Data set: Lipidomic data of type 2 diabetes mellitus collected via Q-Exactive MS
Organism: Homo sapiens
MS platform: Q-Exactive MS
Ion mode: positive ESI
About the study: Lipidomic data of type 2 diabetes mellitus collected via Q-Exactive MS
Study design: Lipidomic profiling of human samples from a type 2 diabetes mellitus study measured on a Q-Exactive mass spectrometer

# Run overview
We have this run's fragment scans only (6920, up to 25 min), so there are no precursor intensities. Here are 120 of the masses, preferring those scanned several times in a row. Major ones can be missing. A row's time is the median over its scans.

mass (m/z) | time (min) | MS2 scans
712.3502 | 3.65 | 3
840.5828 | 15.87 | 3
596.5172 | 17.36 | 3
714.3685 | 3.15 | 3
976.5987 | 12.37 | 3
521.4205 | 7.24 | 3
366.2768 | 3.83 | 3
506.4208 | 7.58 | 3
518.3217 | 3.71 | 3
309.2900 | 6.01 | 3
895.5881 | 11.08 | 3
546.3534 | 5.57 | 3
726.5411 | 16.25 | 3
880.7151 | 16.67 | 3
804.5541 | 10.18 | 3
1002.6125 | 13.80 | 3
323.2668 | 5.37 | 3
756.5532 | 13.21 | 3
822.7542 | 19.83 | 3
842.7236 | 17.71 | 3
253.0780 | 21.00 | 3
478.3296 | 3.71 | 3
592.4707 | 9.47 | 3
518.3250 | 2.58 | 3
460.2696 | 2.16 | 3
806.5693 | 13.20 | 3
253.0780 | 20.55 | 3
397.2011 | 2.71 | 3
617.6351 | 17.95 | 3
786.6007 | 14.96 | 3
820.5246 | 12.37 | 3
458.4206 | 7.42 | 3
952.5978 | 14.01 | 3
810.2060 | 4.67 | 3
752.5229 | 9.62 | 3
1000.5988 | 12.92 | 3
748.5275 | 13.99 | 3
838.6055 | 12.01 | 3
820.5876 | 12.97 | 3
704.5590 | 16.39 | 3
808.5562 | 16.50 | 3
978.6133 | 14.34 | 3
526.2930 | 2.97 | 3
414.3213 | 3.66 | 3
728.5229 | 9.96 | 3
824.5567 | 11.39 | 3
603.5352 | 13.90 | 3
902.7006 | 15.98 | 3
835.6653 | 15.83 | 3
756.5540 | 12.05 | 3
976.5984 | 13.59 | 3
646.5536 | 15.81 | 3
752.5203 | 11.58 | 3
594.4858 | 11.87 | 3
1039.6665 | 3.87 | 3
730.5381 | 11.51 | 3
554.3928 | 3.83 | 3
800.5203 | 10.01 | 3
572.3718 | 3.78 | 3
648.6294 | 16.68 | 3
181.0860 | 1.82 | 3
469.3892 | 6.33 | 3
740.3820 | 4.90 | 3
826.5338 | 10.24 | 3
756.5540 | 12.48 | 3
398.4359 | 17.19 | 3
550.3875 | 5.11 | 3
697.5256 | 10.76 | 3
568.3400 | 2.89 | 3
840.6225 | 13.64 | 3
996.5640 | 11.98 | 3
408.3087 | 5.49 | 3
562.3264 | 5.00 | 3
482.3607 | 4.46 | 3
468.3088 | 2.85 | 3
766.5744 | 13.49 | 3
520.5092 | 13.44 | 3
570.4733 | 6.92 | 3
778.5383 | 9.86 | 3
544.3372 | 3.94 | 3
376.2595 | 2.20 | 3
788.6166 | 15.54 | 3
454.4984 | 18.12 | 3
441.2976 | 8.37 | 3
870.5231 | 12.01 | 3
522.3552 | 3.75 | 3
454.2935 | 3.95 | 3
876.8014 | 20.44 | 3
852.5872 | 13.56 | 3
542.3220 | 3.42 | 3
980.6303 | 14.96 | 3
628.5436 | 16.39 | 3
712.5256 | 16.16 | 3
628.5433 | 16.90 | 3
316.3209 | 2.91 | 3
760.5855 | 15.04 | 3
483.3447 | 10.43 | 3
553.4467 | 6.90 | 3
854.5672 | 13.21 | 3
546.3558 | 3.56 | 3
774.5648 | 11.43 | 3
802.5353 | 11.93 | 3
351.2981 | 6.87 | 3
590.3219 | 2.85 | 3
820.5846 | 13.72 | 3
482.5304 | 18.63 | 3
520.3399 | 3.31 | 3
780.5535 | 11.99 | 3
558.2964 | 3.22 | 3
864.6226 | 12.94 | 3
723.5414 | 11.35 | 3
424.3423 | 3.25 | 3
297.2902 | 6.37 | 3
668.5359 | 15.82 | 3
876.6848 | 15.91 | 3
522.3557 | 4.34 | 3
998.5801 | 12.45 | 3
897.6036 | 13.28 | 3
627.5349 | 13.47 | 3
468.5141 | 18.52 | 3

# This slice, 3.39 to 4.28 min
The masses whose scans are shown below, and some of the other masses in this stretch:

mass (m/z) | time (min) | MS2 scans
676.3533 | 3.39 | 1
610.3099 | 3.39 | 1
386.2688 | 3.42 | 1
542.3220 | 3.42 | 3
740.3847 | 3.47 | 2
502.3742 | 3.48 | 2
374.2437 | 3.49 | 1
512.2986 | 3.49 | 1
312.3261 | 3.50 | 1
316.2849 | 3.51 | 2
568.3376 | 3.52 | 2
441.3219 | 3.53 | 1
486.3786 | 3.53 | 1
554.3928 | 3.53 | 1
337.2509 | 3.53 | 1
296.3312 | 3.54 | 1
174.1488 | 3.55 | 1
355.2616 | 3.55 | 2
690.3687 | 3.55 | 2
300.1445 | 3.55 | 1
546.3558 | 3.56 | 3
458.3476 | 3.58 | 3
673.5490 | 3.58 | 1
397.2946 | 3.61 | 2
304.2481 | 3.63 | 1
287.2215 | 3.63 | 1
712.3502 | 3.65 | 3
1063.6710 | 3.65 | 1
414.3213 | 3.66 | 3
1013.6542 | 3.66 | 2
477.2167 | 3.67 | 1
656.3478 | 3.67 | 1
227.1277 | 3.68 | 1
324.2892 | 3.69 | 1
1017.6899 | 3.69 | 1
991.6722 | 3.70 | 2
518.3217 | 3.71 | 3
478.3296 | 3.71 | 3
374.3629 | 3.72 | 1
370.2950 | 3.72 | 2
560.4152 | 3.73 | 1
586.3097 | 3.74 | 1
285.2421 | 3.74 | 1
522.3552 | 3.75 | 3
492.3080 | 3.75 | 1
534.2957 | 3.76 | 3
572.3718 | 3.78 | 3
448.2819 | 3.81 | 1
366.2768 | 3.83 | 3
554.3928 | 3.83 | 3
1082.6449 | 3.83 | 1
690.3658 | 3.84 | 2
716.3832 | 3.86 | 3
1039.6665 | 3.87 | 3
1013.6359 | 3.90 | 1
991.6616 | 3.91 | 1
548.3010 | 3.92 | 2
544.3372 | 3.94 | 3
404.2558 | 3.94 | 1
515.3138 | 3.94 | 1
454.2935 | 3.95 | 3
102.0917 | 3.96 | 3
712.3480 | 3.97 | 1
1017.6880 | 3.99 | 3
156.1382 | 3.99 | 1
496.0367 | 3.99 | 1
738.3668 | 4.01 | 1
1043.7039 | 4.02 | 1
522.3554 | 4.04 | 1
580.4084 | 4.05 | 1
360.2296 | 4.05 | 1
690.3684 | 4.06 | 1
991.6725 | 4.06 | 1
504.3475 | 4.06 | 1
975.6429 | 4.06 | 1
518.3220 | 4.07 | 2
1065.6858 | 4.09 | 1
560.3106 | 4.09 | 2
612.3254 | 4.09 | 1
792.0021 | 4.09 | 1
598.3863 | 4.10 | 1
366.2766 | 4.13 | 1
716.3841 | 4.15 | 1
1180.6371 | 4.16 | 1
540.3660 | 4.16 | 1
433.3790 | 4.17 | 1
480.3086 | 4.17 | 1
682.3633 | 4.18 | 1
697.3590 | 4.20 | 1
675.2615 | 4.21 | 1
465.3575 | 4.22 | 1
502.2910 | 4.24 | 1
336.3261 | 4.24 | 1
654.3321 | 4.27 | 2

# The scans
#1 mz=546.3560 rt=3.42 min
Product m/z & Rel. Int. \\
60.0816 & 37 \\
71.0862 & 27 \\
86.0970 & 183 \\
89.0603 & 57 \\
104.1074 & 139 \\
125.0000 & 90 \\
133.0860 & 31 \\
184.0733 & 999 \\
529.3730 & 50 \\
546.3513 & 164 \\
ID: LPC 20:3, C28H52NO7P, [M+H]+; lysophosphatidylcholine by its class-specific fragments. The chain is known only by its carbons and double bonds.
Peak formulas, by exact mass: m/z 86.0970 C5H12N+; m/z 104.1074 C5H14NO+; m/z 125.0000 C2H6O4P+; m/z 184.0733 C5H15NO4P+; m/z 546.3513 C28H53NO7P+ precursor

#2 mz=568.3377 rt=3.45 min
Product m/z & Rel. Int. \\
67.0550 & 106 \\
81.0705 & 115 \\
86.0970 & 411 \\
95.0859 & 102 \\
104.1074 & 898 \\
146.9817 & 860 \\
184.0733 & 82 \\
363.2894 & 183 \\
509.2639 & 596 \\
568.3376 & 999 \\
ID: Appears at about the same time as scan 1, and together they fit one molecule, C28H52NO7P, as [M+H]+ there and [M+Na]+ here. [M+Na]+ of LPC 20:3, C28H52NO7P. (p = 0.90).
Peak formulas, by exact mass: m/z 67.0550 C5H7+; m/z 81.0705 C6H9+; m/z 86.0970 C5H12N+; m/z 95.0859 C7H11+; m/z 104.1074 C5H14NO+; m/z 146.9817 C2H5NaO4P+; m/z 363.2894 C21H40NaO3+; m/z 509.2639 C25H43NaO7P+; m/z 568.3376 C28H52NNaO7P+ precursor

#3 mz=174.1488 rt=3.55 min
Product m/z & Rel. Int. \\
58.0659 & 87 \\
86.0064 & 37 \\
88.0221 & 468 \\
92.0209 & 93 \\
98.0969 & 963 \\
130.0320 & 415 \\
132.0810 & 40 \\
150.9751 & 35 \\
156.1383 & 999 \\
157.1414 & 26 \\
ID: Ion formula C9H20NO2+; adduct and structure open. (p = 1.00).
Peak formulas, by exact mass: m/z 58.0659 C3H8N+; m/z 98.0969 C6H12N+; m/z 156.1383 C9H18NO+

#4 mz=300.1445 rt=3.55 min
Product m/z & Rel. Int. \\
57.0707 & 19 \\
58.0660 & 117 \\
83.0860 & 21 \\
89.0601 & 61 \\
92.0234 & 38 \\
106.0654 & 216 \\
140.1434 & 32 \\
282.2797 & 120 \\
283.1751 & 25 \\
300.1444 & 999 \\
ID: Best ion formula, uncertain: C14H22NO6+. The call may need more than this one scan. (p = 0.61).
Peak formulas, by exact mass: m/z 57.0707 C4H9+; m/z 58.0660 C3H8N+; m/z 83.0860 C6H11+; m/z 89.0601 C4H9O2+; m/z 106.0654 C7H8N+; m/z 140.1434 C9H18N+; m/z 300.1444 C14H22NO6+ precursor

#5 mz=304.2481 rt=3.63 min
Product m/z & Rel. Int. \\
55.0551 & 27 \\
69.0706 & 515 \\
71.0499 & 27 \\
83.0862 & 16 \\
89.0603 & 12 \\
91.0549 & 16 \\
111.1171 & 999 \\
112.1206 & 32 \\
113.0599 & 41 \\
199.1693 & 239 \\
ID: Ion formula C16H34NO4+; adduct and structure open. (p = 1.00).
Peak formulas, by exact mass: m/z 69.0706 C5H9+; m/z 111.1171 C8H15+; m/z 113.0599 C6H9O2+; m/z 199.1693 C12H23O2+

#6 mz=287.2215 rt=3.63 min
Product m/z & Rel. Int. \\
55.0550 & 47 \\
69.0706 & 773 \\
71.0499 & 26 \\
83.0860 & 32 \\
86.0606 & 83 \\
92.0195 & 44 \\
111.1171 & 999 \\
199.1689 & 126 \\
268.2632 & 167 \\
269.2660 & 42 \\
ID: [M+H]+, C16H30O4, CC(C)C(=O)OCC(C)(C)C(OC(=O)C(C)C)C(C)C, 2,2,4-Trimethyl-1,3-pentadienol diisobutyrate [level 2].
Peak formulas, by exact mass: m/z 55.0550 C4H7+; m/z 69.0706 C5H9+; m/z 71.0499 C4H7O+ (piece *C(=O)C(C)C); m/z 111.1171 C8H15+

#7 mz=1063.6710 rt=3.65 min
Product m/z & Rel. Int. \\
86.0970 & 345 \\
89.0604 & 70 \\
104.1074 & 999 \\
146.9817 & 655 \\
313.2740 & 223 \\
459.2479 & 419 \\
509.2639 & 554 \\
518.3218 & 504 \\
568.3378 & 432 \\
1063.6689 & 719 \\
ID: By mass alone: 104.1074 C5H14NO+, 89.0604 C4H9O2+, 86.0970 C5H12N+.

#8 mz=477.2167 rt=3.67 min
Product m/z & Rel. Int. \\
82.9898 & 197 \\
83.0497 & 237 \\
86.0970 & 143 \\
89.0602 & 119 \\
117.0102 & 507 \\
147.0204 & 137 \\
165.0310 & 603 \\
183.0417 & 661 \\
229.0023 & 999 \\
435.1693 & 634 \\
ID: By mass alone: 89.0602 C4H9O2+, 86.0970 C5H12N+, 83.0497 C5H7O+.

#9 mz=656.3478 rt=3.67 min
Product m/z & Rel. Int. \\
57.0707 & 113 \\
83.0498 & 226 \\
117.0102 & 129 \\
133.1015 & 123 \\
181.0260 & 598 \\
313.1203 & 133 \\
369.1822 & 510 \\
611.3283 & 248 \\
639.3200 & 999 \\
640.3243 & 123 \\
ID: Losses from the precursor: CH3NO to 611.3283. By mass alone: 133.1015 C10H13+, 83.0498 C5H7O+.

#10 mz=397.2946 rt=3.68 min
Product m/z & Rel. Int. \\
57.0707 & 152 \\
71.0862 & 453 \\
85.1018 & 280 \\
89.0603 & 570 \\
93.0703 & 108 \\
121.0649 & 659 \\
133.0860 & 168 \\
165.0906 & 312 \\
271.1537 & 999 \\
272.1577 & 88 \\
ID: Ion formula C23H41O5+; adduct and structure open. (p = 1.00).
Peak formulas, by exact mass: m/z 57.0707 C4H9+; m/z 71.0862 C5H11+; m/z 85.1018 C6H13+; m/z 93.0703 C7H9+; m/z 121.0649 C8H9O+

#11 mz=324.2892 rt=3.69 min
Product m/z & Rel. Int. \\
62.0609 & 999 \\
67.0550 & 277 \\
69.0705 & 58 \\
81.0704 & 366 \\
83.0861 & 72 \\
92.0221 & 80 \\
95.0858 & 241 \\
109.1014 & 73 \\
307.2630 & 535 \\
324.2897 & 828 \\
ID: N-acylethanolamine; NAE 18:2; C20H37NO2; [M+H]+.
Peak formulas, by exact mass: m/z 62.0609 C2H8NO+; m/z 67.0550 C5H7+; m/z 69.0705 C5H9+; m/z 81.0704 C6H9+; m/z 83.0861 C6H11+; m/z 95.0858 C7H11+; m/z 109.1014 C8H13+; m/z 324.2897 C20H38NO2+ precursor

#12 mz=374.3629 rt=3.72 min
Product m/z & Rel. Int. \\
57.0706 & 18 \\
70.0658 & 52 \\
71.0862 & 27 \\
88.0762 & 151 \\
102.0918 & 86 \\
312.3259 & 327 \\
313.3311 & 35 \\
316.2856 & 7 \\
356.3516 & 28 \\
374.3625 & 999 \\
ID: Ion formula C22H48NO3+; adduct and structure open.

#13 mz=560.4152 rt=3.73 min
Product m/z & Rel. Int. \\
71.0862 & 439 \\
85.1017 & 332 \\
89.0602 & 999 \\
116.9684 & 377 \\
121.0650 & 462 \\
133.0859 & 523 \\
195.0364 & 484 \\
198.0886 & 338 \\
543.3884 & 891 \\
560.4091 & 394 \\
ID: Ion formula C30H58NO8+; adduct and structure open. (p = 0.99).
Peak formulas, by exact mass: m/z 71.0862 C5H11+; m/z 85.1017 C6H13+; m/z 121.0650 C8H9O+; m/z 198.0886 C10H14O4+•

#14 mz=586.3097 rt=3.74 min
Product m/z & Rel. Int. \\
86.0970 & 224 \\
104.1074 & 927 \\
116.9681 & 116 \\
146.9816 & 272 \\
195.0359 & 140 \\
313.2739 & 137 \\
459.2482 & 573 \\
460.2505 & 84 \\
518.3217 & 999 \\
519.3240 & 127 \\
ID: By mass alone: 104.1074 C5H14NO+, 86.0970 C5H12N+.

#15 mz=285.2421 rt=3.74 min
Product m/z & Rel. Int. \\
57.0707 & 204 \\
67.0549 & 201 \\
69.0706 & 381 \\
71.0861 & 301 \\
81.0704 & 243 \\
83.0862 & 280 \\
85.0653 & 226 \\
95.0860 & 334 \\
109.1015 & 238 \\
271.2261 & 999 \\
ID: Likely formula C17H32O3 ([M+H]+, ion C17H33O3+). (p = 0.90).
Peak formulas, by exact mass: m/z 57.0707 C4H9+; m/z 67.0549 C5H7+; m/z 69.0706 C5H9+; m/z 71.0861 C5H11+; m/z 81.0704 C6H9+; m/z 83.0862 C6H11+; m/z 85.0653 C5H9O+; m/z 95.0860 C7H11+; m/z 109.1015 C8H13+
Structure candidates for C17H32O3 [M+H]+, most likely first: methyl 12-oxohexadecanoate, CCCCC(=O)CCCCCCCCCCC(=O)OC (10%); methyl 11-oxohexadecanoate, CCCCCC(=O)CCCCCCCCCC(=O)OC (3%); other (87%)

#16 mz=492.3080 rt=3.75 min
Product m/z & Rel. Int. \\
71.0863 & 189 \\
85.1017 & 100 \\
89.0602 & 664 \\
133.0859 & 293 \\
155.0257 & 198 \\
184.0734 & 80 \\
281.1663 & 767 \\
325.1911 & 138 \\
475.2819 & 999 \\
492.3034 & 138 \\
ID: Losses from the precursor: NH3 to 475.2819. By mass alone: 133.0859 C6H13O3+, 89.0602 C4H9O2+, 85.1017 C6H13+, 71.0863 C5H11+.

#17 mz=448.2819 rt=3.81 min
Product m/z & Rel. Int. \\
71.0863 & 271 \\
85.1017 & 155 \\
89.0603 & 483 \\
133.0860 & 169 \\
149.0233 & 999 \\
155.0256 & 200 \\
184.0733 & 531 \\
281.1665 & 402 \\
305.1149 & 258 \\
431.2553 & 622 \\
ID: By mass alone: 133.0860 C6H13O3+, 89.0603 C4H9O2+, 85.1017 C6H13+, 71.0863 C5H11+.

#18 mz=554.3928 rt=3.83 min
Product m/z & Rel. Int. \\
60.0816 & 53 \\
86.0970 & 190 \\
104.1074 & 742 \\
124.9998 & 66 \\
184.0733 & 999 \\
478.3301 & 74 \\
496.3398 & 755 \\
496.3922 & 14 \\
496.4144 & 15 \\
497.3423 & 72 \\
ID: Likely formula C26H53N2O7P ([M+NH4]+, ion C26H57N3O7P+). (p = 0.72).
Peak formulas, by exact mass: m/z 60.0816 C3H10N+; m/z 86.0970 C5H12N+; m/z 104.1074 C5H14NO+; m/z 124.9998 C2H6O4P+; m/z 478.3301 C24H49NO6P+

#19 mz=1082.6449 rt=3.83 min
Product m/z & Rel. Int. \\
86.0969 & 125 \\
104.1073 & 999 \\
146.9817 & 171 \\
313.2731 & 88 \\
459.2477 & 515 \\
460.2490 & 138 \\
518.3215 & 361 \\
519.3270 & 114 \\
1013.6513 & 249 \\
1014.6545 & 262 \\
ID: By mass alone: 104.1073 C5H14NO+, 86.0969 C5H12N+.

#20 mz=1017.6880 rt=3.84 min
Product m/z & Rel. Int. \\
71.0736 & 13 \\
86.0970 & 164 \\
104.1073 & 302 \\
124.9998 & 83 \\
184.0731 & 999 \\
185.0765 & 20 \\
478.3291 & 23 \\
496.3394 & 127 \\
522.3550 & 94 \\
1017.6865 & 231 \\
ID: By mass alone: 104.1073 C5H14NO+, 86.0970 C5H12N+.

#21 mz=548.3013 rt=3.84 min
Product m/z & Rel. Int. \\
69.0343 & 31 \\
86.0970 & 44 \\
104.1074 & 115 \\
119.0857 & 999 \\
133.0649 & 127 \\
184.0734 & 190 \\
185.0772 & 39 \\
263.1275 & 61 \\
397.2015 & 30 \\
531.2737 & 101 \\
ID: Best ion formula, uncertain: C33H42NO6+. (p = 0.57).
Peak formulas, by exact mass: m/z 119.0857 C9H11+; m/z 133.0649 C9H9O+

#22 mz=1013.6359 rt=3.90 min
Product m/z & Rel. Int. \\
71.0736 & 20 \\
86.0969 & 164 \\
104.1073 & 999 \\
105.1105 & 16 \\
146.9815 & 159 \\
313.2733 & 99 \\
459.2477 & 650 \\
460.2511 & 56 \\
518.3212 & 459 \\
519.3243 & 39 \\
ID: By mass alone: 104.1073 C5H14NO+, 86.0969 C5H12N+.

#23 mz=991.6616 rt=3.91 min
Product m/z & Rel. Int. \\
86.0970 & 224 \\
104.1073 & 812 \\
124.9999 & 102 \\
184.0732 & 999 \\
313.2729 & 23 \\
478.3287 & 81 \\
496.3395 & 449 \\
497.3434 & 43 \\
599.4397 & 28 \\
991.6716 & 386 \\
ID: By mass alone: 104.1073 C5H14NO+, 86.0970 C5H12N+.

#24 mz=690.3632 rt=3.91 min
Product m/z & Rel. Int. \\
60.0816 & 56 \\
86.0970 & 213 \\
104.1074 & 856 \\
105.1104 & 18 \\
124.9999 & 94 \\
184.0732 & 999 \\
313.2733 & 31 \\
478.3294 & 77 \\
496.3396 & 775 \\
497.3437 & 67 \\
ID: By mass alone: 104.1074 C5H14NO+, 86.0970 C5H12N+.

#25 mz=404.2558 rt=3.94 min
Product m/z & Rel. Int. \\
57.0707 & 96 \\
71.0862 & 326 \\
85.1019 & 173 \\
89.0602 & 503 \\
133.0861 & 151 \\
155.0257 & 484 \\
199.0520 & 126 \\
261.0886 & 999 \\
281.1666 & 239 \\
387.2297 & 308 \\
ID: Likely formula C21H35ClO4 ([M+NH4]+, ion C21H39ClNO4+). (p = 0.96).
Peak formulas, by exact mass: m/z 57.0707 C4H9+; m/z 71.0862 C5H11+; m/z 85.1019 C6H13+; m/z 155.0257 C8H8ClO+; m/z 199.0520 C10H12ClO2+; m/z 387.2297 C21H36ClO4+
Structure candidates for C21H35ClO4 [M+NH4]+, most likely first: 2-[2-[2-(2-chloro-4-nonylphenoxy)ethoxy]ethoxy]ethanol, CCCCCCCCCc1ccc(OCCOCCOCCO)c(Cl)c1 (8%); CCCCCCC(C)(C)c1ccc(OCCOCCOCCO)c(Cl)c1 (in silico) (8%); other (84%)

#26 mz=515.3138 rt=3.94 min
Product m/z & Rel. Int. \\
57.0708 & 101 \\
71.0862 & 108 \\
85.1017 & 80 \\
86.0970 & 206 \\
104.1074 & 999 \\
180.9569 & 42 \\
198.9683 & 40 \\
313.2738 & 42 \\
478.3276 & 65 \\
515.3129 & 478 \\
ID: By mass alone: 104.1074 C5H14NO+, 86.0970 C5H12N+, 85.1017 C6H13+, 71.0862 C5H11+.

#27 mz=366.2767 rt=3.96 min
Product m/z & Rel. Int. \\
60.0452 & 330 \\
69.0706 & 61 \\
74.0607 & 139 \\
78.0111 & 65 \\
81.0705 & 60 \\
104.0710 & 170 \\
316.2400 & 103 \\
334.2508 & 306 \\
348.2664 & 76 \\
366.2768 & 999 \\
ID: Best ion formula, uncertain: C19H41ClNO3+. (p = 0.72).
Peak formulas, by exact mass: m/z 60.0452 C2H6NO+; m/z 69.0706 C5H9+; m/z 74.0607 C3H8NO+; m/z 78.0111 C2H5ClN+; m/z 81.0705 C6H9+; m/z 104.0710 C4H10NO2+; m/z 334.2508 C18H37ClNO2+; m/z 366.2768 C19H41ClNO3+ precursor

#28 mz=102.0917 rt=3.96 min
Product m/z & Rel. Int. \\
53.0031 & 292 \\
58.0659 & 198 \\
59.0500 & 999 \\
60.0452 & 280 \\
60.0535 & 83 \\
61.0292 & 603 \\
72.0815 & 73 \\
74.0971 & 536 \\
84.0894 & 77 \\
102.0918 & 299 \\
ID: Best ion formula, uncertain: C5H12NO+. (p = 0.90).
Peak formulas, by exact mass: m/z 58.0659 C3H8N+; m/z 59.0500 C3H7O+; m/z 60.0452 C2H6NO+; m/z 72.0815 C4H10N+; m/z 74.0971 C4H12N+; m/z 102.0918 C5H12NO+ precursor

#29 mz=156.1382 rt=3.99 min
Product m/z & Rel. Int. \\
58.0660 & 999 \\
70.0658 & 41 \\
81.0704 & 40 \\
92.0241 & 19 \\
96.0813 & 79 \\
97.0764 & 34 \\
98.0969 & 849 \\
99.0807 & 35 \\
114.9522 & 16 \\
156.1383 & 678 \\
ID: Tentatively Triacetonamine, CC1(C)CC(=O)CC(C)(C)N1 (C9H17NO, [M+H]+). (p = 0.66).
Peak formulas, by exact mass: m/z 58.0660 C3H8N+; m/z 70.0658 C4H8N+; m/z 81.0704 C6H9+; m/z 96.0813 C6H10N+; m/z 98.0969 C6H12N+; m/z 156.1383 C9H18NO+ precursor
Structure candidates for C9H17NO [M+H]+, most likely first: Triacetonamine, CC1(C)CC(=O)CC(C)(C)N1 (66%); other (34%)

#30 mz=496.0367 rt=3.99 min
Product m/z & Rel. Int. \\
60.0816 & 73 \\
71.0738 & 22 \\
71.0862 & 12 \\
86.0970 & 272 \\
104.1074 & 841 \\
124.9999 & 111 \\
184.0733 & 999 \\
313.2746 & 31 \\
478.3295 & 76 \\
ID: By mass alone: 104.1074 C5H14NO+, 86.0970 C5H12N+. Ranked ion formulas (unconfirmed): C19H14NO15+ 0.52.

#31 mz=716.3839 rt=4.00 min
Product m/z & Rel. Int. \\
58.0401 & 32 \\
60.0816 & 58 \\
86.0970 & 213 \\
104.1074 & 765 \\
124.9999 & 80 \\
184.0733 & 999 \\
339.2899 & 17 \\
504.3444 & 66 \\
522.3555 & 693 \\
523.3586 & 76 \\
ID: By mass alone: 104.1074 C5H14NO+, 86.0970 C5H12N+.

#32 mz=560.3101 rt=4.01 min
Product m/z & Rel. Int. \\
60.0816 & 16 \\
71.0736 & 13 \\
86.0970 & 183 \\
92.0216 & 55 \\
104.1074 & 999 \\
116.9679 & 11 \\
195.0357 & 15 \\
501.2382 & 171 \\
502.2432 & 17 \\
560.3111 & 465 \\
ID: Probably LPC 18:1, C26H52NO7P, as [M+K]+. (p = 0.89).
Peak formulas, by exact mass: m/z 86.0970 C5H12N+; m/z 104.1074 C5H14NO+; m/z 501.2382 C23H43KO7P+; m/z 560.3111 C26H52KNO7P+ precursor

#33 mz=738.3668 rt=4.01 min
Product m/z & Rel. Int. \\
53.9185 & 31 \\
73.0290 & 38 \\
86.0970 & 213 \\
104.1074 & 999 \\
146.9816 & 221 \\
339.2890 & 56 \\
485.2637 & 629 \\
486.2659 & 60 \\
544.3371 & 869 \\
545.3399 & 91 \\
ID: By mass alone: 104.1074 C5H14NO+, 86.0970 C5H12N+.

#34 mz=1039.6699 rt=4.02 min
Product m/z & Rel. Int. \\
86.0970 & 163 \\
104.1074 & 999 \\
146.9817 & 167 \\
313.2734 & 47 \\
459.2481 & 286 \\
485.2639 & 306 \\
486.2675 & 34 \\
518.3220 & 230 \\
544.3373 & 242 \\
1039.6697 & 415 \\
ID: By mass alone: 104.1074 C5H14NO+, 86.0970 C5H12N+.

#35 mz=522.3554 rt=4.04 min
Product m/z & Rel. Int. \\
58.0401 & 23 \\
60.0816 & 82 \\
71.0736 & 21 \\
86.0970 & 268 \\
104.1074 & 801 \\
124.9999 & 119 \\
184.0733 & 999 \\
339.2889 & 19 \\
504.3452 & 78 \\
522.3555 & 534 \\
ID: Appears at about the same time as scan 32, and together they fit one molecule, C26H52NO7P, as [M+K]+ there and [M+H]+ here. Fragments are those of a lysophosphatidylcholine. Mass fits LPC 18:1, C26H52NO7P, as [M+H]+. Double-bond position and branching are not determined.
Peak formulas, by exact mass: m/z 60.0816 C3H10N+; m/z 86.0970 C5H12N+; m/z 104.1074 C5H14NO+; m/z 124.9999 C2H6O4P+; m/z 184.0733 C5H15NO4P+; m/z 504.3452 C26H51NO6P+; m/z 522.3555 C26H53NO7P+ precursor

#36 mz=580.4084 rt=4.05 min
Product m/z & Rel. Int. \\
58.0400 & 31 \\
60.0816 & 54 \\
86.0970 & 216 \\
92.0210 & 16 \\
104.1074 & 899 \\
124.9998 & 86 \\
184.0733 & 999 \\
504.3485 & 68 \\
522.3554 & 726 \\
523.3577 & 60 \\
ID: Best ion formula, uncertain: C28H59N3O7P+. (p = 0.74).
Peak formulas, by exact mass: m/z 60.0816 C3H10N+; m/z 86.0970 C5H12N+; m/z 104.1074 C5H14NO+; m/z 124.9998 C2H6O4P+; m/z 184.0733 C5H15NO4P+

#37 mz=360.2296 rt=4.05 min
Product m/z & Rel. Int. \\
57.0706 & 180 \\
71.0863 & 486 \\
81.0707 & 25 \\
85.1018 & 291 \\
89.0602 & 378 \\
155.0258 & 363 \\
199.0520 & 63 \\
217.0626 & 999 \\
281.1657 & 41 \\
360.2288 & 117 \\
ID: Likely formula C19H31ClO3 ([M+NH4]+, ion C19H35ClNO3+). (p = 0.78).
Peak formulas, by exact mass: m/z 57.0706 C4H9+; m/z 71.0863 C5H11+; m/z 85.1018 C6H13+; m/z 155.0258 C8H8ClO+; m/z 217.0626 C10H14ClO3+; m/z 360.2288 C19H35ClNO3+ precursor

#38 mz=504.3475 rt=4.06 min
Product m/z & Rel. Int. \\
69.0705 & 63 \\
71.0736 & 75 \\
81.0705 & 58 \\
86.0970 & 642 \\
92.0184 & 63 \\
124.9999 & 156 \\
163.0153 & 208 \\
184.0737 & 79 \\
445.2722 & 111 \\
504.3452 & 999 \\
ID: By mass alone: 86.0970 C5H12N+, 81.0705 C6H9+, 69.0705 C5H9+.

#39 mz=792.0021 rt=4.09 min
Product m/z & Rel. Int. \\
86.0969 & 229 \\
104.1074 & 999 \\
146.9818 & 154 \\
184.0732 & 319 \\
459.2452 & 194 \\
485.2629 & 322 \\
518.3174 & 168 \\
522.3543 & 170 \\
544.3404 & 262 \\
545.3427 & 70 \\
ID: By mass alone: 104.1074 C5H14NO+, 86.0969 C5H12N+.

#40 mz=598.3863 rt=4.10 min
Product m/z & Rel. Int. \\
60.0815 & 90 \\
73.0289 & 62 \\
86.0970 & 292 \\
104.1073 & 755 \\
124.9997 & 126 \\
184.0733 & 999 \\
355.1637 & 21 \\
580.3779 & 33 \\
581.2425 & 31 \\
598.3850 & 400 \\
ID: LPC 24:5, C32H56NO7P, [M+H]+; lysophosphatidylcholine by its class-specific fragments.
Peak formulas, by exact mass: m/z 60.0815 C3H10N+; m/z 73.0289 C3H5O2+; m/z 86.0970 C5H12N+; m/z 104.1073 C5H14NO+; m/z 124.9997 C2H6O4P+; m/z 184.0733 C5H15NO4P+; m/z 598.3850 C32H57NO7P+ precursor

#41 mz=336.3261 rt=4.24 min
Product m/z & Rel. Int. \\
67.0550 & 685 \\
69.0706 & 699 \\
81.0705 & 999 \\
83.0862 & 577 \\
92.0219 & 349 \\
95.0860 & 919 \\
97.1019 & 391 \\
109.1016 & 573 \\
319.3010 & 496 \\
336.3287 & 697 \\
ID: Ion formula C22H42NO+; adduct and structure open. (p = 0.99).
Peak formulas, by exact mass: m/z 67.0550 C5H7+; m/z 69.0706 C5H9+; m/z 81.0705 C6H9+; m/z 83.0862 C6H11+; m/z 95.0860 C7H11+; m/z 97.1019 C7H13+; m/z 109.1016 C8H13+; m/z 319.3010 C22H39O+; m/z 336.3287 C22H42NO+ precursor

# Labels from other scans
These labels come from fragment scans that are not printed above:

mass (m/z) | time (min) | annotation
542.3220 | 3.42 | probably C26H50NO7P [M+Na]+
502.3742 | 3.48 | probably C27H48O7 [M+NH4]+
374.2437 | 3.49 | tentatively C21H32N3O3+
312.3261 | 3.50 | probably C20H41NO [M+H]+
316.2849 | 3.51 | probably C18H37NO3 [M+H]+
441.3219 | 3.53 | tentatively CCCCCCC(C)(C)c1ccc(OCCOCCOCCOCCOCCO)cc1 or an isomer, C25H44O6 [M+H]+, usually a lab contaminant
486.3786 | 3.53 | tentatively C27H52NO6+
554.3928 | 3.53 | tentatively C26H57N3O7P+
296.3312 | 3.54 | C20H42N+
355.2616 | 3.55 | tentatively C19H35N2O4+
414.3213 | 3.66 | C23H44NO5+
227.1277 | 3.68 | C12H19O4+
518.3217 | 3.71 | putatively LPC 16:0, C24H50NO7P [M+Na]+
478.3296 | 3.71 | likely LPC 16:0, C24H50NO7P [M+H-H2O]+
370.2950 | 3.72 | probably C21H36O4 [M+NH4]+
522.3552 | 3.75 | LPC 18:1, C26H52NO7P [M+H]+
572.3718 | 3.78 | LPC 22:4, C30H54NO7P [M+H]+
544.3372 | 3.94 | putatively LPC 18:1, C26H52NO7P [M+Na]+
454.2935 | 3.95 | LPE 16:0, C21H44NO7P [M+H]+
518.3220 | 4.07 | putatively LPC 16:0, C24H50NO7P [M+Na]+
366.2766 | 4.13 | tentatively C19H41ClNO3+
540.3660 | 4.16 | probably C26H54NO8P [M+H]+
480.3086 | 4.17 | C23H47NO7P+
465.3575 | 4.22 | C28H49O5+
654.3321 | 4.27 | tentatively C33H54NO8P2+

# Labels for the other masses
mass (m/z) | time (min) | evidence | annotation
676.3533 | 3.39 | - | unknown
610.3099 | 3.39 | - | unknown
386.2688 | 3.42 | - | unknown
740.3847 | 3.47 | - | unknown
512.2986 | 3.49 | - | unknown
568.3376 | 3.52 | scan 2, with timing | probably [M+Na]+ of the molecule that gives 546.3558 (LPC 20:3)
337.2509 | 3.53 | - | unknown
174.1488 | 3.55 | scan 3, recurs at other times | C9H20NO2+ (perhaps background, or a peak's tail)
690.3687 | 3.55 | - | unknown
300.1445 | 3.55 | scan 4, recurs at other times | tentatively C14H22NO6+ (perhaps background, or a peak's tail)
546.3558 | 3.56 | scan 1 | LPC 20:3, C28H52NO7P [M+H]+
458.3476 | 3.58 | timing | probably [M+NH4]+ of the molecule that gives 441.3219 (tentatively CCCCCCC(C)(C)c1ccc(OCCOCCOCCOCCOCCO)cc1 or an isomer), usually a lab contaminant
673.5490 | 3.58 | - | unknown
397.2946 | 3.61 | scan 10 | C23H41O5+
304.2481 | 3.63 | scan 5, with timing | probably [M+NH4]+ of the molecule that gives 287.2215 (C16H30O4), usually a lab contaminant
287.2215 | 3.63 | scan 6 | putatively 2,2,4-Trimethyl-1,3-pentadienol diisobutyrate, C16H30O4 [M+H]+, usually a lab contaminant
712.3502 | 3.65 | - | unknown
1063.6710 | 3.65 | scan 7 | unknown
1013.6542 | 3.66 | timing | probably [2M+Na]+ of the molecule that gives 518.3217 (putatively LPC 16:0)
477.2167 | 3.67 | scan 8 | unknown
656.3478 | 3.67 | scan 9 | unknown
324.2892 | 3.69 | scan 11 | NAE 18:2, C20H37NO2 [M+H]+
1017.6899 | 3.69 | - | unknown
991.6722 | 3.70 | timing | probably [2M+H]+ of the molecule that gives 518.3217 (putatively LPC 16:0)
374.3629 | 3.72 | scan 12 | probably C22H48NO3+
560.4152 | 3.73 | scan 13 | C30H58NO8+
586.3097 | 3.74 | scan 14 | unknown
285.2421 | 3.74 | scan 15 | probably C17H32O3 [M+H]+
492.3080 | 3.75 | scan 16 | unknown
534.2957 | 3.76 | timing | probably [M+K]+ of the molecule that gives 518.3217 (putatively LPC 16:0)
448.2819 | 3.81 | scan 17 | unknown
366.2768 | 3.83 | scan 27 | tentatively C19H41ClNO3+
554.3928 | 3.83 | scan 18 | probably C26H53N2O7P [M+NH4]+
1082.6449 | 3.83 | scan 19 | unknown
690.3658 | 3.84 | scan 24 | unknown
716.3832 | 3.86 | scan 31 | unknown
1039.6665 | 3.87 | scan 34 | unknown
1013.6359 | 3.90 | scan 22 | unknown
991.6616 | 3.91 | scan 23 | unknown
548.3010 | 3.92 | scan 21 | tentatively C33H42NO6+
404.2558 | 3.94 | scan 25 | probably C21H35ClO4 [M+NH4]+
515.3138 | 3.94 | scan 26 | unknown
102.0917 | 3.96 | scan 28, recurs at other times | tentatively C5H12NO+ (perhaps background, or a peak's tail)
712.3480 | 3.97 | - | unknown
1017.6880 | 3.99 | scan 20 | unknown
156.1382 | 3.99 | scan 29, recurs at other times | tentatively Triacetonamine, C9H17NO [M+H]+, usually a lab contaminant (perhaps background, or a peak's tail)
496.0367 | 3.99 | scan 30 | unknown
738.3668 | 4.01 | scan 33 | unknown
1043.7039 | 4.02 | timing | probably [2M+H]+ of the molecule that gives 522.3554 (LPC 18:1)
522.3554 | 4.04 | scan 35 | LPC 18:1, C26H52NO7P [M+H]+
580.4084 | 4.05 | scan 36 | tentatively C28H59N3O7P+
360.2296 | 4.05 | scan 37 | probably C19H31ClO3 [M+NH4]+
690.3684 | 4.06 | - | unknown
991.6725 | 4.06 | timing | probably [2M+H]+ of the molecule that gives 518.3220 (putatively LPC 16:0)
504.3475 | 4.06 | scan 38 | unknown
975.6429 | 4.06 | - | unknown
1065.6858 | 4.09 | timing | probably [2M+Na]+ of the molecule that gives 522.3554 (LPC 18:1)
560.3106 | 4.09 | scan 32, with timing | probably [M+K]+ of the molecule that gives 522.3554 (LPC 18:1)
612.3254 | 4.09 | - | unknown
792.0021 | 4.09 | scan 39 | unknown
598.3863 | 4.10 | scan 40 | LPC 24:5, C32H56NO7P [M+H]+
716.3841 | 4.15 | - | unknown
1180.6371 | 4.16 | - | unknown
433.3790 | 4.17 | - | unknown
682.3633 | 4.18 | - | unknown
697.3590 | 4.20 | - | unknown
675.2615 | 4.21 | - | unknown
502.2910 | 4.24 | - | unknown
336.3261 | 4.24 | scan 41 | C22H42NO+

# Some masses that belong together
- At 3.53 min, 2 masses probably come from one molecule, tentatively CCCCCCC(C)(C)c1ccc(OCCOCCOCCOCCOCCO)cc1 or an isomer (C25H44O6), usually a lab contaminant: 441.3219 [M+H]+ and 458.3476 [M+NH4]+.
- At 3.56 min, 2 masses probably come from one molecule, LPC 20:3 (C28H52NO7P): 546.3558 [M+H]+ and 568.3376 [M+Na]+.
- At 3.63 min, 2 masses probably come from one molecule, putatively 2,2,4-Trimethyl-1,3-pentadienol diisobutyrate (C16H30O4), usually a lab contaminant: 287.2215 [M+H]+ and 304.2481 [M+NH4]+.
- At 3.71 min, 4 masses probably come from one molecule, putatively LPC 16:0 (C24H50NO7P): 518.3217 [M+Na]+, 534.2957 [M+K]+, 991.6722 [2M+H]+ and 1013.6542 [2M+Na]+.
- At 4.04 min, 4 masses probably come from one molecule, LPC 18:1 (C26H52NO7P): 522.3554 [M+H]+, 560.3106 [M+K]+, 1043.7039 [2M+H]+ and 1065.6858 [2M+Na]+.
- At 4.07 min, 2 masses probably come from one molecule, putatively LPC 16:0 (C24H50NO7P): 518.3220 [M+Na]+ and 991.6725 [2M+H]+.